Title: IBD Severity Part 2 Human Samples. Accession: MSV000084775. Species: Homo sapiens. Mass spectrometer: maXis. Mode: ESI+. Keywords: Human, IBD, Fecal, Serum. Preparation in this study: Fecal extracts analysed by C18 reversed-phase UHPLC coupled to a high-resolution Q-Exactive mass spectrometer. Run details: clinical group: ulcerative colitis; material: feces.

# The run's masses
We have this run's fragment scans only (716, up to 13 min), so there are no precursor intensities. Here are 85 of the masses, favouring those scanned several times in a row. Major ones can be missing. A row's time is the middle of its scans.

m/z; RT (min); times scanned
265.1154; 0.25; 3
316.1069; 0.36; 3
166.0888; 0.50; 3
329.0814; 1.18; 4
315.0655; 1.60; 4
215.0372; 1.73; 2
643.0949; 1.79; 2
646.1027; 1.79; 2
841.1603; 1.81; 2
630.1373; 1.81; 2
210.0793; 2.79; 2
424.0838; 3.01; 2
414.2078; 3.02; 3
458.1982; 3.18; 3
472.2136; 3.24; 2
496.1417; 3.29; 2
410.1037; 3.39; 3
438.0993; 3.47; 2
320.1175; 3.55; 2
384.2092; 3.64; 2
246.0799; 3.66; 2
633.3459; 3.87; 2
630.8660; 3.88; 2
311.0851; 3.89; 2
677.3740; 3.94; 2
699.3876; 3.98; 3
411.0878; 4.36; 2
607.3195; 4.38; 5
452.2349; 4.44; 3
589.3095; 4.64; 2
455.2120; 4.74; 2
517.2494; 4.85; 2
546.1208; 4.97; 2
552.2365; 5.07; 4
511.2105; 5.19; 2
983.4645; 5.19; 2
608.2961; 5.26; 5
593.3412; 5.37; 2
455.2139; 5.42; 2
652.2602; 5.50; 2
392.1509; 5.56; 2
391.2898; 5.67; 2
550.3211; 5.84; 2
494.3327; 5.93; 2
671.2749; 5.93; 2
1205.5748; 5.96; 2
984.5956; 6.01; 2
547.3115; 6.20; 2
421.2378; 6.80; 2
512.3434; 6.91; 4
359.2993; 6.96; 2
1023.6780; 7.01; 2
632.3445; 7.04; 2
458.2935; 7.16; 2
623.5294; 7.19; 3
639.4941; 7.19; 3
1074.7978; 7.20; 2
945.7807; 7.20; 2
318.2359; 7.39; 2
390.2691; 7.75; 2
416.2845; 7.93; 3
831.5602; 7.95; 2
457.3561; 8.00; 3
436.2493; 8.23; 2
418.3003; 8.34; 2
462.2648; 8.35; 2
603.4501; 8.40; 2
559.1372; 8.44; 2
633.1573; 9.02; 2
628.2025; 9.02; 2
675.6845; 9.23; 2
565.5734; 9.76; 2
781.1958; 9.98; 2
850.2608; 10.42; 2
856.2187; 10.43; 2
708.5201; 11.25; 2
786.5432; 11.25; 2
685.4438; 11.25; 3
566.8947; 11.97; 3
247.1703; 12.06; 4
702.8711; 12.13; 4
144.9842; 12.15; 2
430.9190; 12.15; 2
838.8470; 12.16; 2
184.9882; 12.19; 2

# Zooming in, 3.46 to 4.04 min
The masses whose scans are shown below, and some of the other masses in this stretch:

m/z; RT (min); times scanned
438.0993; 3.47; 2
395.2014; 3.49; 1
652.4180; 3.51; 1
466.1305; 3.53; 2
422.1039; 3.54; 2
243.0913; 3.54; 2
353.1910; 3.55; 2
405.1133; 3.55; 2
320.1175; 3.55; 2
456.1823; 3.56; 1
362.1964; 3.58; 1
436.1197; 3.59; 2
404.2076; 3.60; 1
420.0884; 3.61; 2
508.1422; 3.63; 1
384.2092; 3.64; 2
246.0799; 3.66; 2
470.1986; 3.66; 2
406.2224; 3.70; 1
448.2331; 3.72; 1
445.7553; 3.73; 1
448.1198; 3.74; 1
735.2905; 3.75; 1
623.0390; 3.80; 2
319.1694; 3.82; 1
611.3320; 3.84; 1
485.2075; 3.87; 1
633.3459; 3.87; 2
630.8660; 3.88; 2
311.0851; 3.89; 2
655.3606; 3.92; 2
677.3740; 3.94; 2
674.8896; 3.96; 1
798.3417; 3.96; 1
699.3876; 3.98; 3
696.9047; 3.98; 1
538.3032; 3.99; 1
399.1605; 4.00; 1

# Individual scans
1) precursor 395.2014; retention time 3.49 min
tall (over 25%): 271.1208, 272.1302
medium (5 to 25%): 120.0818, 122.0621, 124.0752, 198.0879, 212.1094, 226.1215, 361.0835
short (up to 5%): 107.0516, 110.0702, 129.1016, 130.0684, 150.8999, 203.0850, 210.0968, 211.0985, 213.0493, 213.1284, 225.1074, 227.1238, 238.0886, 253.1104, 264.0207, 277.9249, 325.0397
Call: Best ion formula, uncertain: C23H27N2O4+. This scan alone may not settle the call. (p = 0.74).
Assigned peaks:
120.0818 C8H10N+
124.0752 C7H10NO+
129.1016 C6H13N2O+
226.1215 C15H16NO+ loss of C8H11NO3

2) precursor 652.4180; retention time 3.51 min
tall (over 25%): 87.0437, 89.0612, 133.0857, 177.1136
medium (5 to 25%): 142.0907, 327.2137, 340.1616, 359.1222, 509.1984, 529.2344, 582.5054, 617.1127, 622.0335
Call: Best ion formula, uncertain: C28H62NO15+. Some main peaks are unassigned, so the spectrum may be mixed.

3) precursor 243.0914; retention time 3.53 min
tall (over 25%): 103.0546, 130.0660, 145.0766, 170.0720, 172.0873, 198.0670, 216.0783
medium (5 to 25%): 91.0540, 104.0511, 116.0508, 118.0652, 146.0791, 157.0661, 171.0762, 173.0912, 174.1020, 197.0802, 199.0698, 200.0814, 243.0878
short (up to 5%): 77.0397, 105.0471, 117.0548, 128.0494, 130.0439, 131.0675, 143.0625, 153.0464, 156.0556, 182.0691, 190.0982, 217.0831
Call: Best structure, with high confidence: lumichrome, Cc1cc2nc3[nH]c(=O)[nH]c(=O)c3nc2cc1C (C12H10N4O2, [M+H]+). (p = 0.92). Class: Pteridines and derivatives.
Chance of each structure for C12H10N4O2 [M+H]+:
lumichrome, Cc1cc2nc3[nH]c(=O)[nH]c(=O)c3nc2cc1C (92%)
other (8%)
Assigned peaks:
91.0540 C7H7+ loss of C5H4N4O2
103.0546 C8H7+ loss of C4H4N4O2
118.0652 C8H8N+ loss of C4H3N3O2
130.0660 C9H8N+ loss of C3H3N3O2
145.0766 C9H9N2+ loss of C3H2N2O2
172.0873 C10H10N3+ loss of C2HNO2
197.0802 C11H9N4+ loss of CH2O2
198.0670 C11H8N3O+ loss of CH3NO
200.0814 C11H10N3O+ loss of HNCO
243.0878 precursor

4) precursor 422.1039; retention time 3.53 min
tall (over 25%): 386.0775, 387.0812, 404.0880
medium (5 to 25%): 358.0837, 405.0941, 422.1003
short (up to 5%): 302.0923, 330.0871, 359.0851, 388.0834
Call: Best ion formula, uncertain: C21H16N3O7+. (p = 0.66).
Assigned peaks:
358.0837 C20H12N3O4+ loss of CH2O2 + H2O
386.0775 C21H12N3O5+ loss of 2 H2O
404.0880 C21H14N3O6+ loss of H2O
422.1003 precursor

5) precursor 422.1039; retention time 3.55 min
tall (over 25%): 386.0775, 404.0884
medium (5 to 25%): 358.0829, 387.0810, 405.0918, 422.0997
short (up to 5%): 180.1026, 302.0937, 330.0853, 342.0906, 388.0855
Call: Best ion formula, uncertain: C21H16N3O7+. (p = 0.66).
Assigned peaks:
358.0829 C20H12N3O4+ loss of CH2O2 + H2O
386.0775 C21H12N3O5+ loss of 2 H2O
404.0884 C21H14N3O6+ loss of H2O
422.0997 precursor

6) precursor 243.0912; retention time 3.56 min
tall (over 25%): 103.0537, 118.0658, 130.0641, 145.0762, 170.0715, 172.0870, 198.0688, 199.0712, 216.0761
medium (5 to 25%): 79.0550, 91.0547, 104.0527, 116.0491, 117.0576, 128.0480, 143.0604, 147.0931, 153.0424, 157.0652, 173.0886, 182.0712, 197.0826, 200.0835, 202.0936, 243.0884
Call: [M+H]+ of C12H10N4O2, probably lumichrome, Cc1cc2nc3[nH]c(=O)[nH]c(=O)c3nc2cc1C. This scan alone may not settle the call. (p = 0.87).
Chance of each structure for C12H10N4O2 [M+H]+:
lumichrome, Cc1cc2nc3[nH]c(=O)[nH]c(=O)c3nc2cc1C (87%)
other (13%)
Assigned peaks:
79.0550 C6H7+ loss of C6H4N4O2
91.0547 C7H7+ loss of C5H4N4O2
103.0537 C8H7+ loss of C4H4N4O2
116.0491 C8H6N+ loss of C4H5N3O2
118.0658 C8H8N+ loss of C4H3N3O2
128.0480 C9H6N+ loss of C3H5N3O2
130.0641 C9H8N+ loss of C3H3N3O2
143.0604 C9H7N2+ loss of C3H4N2O2
145.0762 C9H9N2+ loss of C3H2N2O2
170.0715 C10H8N3+ loss of C2H3NO2
172.0870 C10H10N3+ loss of C2HNO2
182.0712 C11H8N3+ loss of CH3NO2
197.0826 C11H9N4+ loss of CH2O2
216.0761 C11H10N3O2+ loss of HCN
243.0884 precursor

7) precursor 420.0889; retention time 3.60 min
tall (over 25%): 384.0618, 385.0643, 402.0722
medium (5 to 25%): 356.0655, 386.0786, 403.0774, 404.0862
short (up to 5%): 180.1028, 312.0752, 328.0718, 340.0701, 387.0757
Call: Best ion formula, uncertain: C21H14N3O7+. This scan alone may not settle the call. (p = 0.63).
Assigned peaks:
402.0722 C21H12N3O6+ loss of H2O

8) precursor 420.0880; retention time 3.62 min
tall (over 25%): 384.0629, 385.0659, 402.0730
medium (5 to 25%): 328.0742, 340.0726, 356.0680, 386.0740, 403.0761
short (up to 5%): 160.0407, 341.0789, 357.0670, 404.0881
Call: Best ion formula, uncertain: C21H14N3O7+. This scan alone may not settle the call. (p = 0.72).
Assigned peaks:
402.0730 C21H12N3O6+ loss of H2O

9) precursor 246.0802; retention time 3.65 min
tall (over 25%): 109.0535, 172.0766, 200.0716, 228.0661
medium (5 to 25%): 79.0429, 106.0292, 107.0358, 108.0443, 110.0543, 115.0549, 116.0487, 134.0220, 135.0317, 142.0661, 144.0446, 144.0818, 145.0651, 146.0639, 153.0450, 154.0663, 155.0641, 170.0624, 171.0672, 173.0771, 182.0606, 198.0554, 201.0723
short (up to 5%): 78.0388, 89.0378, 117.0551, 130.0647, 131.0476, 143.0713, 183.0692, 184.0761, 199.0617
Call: Likely calcium adduct ion: CaC12H16NO2+. (p = 0.59)

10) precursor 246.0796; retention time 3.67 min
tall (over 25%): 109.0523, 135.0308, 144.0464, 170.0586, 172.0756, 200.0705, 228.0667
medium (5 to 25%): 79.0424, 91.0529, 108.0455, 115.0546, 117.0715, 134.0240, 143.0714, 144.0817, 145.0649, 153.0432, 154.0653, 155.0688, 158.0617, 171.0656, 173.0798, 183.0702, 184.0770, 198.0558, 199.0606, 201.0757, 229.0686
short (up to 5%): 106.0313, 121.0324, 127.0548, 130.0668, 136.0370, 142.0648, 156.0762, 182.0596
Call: Likely calcium adduct ion: CaC12H16NO2+. (p = 0.59)

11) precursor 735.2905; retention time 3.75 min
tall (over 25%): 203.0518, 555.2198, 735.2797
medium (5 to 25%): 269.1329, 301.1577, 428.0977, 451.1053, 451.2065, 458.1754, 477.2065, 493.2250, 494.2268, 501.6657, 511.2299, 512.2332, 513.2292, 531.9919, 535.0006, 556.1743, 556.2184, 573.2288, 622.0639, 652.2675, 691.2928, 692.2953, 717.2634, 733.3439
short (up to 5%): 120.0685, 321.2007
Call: Best ion formula, uncertain: C34H48NaO16+. This scan alone may not settle the call. (p = 0.65).
Assigned peaks:
555.2198 C28H36NaO10+ loss of C6H12O6
691.2928 C33H48NaO14+ loss of CO2
717.2634 C34H46NaO15+ loss of H2O
735.2797 precursor

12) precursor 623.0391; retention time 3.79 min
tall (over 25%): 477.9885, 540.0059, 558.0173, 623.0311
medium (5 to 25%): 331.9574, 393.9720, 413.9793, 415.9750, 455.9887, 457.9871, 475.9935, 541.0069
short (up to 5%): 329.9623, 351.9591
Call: Likely inorganic or metal-containing ion. This scan alone may not settle the call. (p = 0.76)

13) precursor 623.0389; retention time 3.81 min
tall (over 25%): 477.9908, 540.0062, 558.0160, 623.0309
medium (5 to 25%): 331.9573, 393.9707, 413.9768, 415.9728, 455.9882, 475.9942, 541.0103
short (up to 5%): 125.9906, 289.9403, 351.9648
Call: Likely inorganic or metal-containing ion. This scan alone may not settle the call. (p = 0.76)

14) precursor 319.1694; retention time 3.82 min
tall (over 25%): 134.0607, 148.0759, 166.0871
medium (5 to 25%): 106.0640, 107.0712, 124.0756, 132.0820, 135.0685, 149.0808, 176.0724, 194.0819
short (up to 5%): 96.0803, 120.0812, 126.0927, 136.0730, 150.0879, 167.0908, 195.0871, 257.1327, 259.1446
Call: Ion C17H23N2O4+, likely [M+H]+ of C17H22N2O4; structure open. (p = 0.87).
Assigned peaks:
106.0640 C7H8N+
107.0712 C4H11O3+
124.0756 C7H10NO+ loss of C10H13NO3
132.0820 C9H10N+ loss of C8H13NO4
134.0607 C8H8NO+ loss of C9H15NO3
148.0759 C9H10NO+ loss of C8H13NO3
166.0871 C9H12NO2+ loss of C8H11NO2
194.0819 C10H12NO3+ loss of C7H11NO
259.1446 C15H19N2O2+ loss of C2H4O2

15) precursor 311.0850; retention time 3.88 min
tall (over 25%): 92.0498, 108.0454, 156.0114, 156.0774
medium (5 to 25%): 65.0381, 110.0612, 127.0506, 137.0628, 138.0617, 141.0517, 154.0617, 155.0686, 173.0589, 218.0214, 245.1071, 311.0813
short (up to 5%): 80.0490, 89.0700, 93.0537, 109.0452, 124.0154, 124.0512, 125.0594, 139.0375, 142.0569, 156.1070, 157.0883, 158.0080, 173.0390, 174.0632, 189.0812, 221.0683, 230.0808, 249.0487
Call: Tentatively Sulfadimethoxine, COc1cc(NS(=O)(=O)c2ccc(N)cc2)nc(OC)n1 (C12H14N4O4S, [M+H]+). This scan alone may not settle the call. (p = 0.68).
Chance of each structure for C12H14N4O4S [M+H]+:
Sulfadimethoxine, COc1cc(NS(=O)(=O)c2ccc(N)cc2)nc(OC)n1 (68%)
Sulfadoxine, COc1ncnc(NS(=O)(=O)c2ccc(N)cc2)c1OC (7%)
sulphamoprine, COc1cc(OC)nc(NS(=O)(=O)c2ccc(N)cc2)n1 (5%)
other (20%)
Assigned peaks:
65.0381 C5H5+
92.0498 C6H6N+
110.0612 C6H8NO+
127.0506 C5H7N2O2+ loss of C7H8N2O2S
155.0686 C8H11O3+ loss of C4H4N4OS
156.0114 C6H6NO2S+ loss of C6H9N3O2
218.0214 C6H8N3O4S+ loss of C6H7N
311.0813 precursor

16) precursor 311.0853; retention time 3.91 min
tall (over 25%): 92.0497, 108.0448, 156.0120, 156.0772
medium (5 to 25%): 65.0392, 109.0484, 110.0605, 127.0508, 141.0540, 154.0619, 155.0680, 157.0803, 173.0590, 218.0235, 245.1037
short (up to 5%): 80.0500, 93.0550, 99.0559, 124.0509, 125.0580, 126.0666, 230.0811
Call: Tentatively Sulfadimethoxine, COc1cc(NS(=O)(=O)c2ccc(N)cc2)nc(OC)n1 (C12H14N4O4S, [M+H]+). This scan alone may not settle the call. (p = 0.67).
Chance of each structure for C12H14N4O4S [M+H]+:
Sulfadimethoxine, COc1cc(NS(=O)(=O)c2ccc(N)cc2)nc(OC)n1 (67%)
Sulfadoxine, COc1ncnc(NS(=O)(=O)c2ccc(N)cc2)c1OC (7%)
sulphamoprine, COc1cc(OC)nc(NS(=O)(=O)c2ccc(N)cc2)n1 (5%)
other (21%)
Assigned peaks:
65.0392 C5H5+
92.0497 C6H6N+
108.0448 C6H6NO+
110.0605 C6H8NO+
127.0508 C5H7N2O2+ loss of C7H8N2O2S
141.0540 C7H9O3+ loss of C5H6N4OS
156.0120 C6H6NO2S+ loss of C6H9N3O2
245.1037 C12H13N4O2+ loss of H2O2S

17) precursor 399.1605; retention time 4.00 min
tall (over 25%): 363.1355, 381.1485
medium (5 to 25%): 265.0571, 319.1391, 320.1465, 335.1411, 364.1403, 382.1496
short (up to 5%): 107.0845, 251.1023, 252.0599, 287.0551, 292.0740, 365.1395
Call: Ion C21H23N2O6+, likely [M+H]+ of C21H22N2O6; structure open. (p = 0.78).
Assigned peaks:
287.0551 C15H11O6+ loss of C6H12N2
335.1411 C20H19N2O3+ loss of CH2O2 + H2O
363.1355 C21H19N2O4+ loss of 2 H2O

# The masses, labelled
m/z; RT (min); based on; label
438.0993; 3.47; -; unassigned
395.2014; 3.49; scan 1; tentatively C23H27N2O4+
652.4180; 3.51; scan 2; tentatively C28H62NO15+ (the spectrum may be mixed)
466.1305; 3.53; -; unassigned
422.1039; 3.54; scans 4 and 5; tentatively C21H16N3O7+
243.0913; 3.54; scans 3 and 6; lumichrome, C12H10N4O2 [M+H]+
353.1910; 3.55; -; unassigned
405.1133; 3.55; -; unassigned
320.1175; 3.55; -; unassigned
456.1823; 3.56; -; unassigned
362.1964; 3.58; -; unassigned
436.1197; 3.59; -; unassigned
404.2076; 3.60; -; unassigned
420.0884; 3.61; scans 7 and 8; tentatively C21H14N3O7+
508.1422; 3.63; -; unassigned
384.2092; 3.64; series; likely a PEG-type polymer or detergent, one of a series with steps of C2H4O
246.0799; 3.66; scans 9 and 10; probably a calcium adduct ion
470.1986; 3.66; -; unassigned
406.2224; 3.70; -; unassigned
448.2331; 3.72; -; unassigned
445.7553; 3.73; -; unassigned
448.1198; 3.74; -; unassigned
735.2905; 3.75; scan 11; tentatively C34H48NaO16+
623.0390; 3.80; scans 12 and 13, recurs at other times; probably an inorganic or metal-containing ion (perhaps background, or a peak's tail)
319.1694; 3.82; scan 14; probably C17H22N2O4 [M+H]+
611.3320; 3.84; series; likely a PEG-type polymer or detergent, one of a series with steps of C2H4O
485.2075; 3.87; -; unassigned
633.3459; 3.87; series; likely a PEG-type polymer or detergent, one of a series with steps of C2H4O
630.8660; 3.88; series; likely a PEG-type polymer or detergent, one of a series with steps of C2H4O
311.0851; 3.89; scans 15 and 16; tentatively Sulfadimethoxine, C12H14N4O4S [M+H]+, often an added standard
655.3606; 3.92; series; likely a PEG-type polymer or detergent, one of a series with steps of C2H4O
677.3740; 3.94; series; likely a PEG-type polymer or detergent, one of a series with steps of C2H4O
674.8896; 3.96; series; likely a PEG-type polymer or detergent, one of a series with steps of C2H4O
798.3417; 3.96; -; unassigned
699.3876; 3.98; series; likely a PEG-type polymer or detergent, one of a series with steps of C2H4O
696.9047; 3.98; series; likely a PEG-type polymer or detergent, one of a series with steps of C2H4O
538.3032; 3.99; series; likely a PEG-type polymer or detergent, one of a series with steps of C2H4O
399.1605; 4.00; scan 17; probably C21H22N2O6 [M+H]+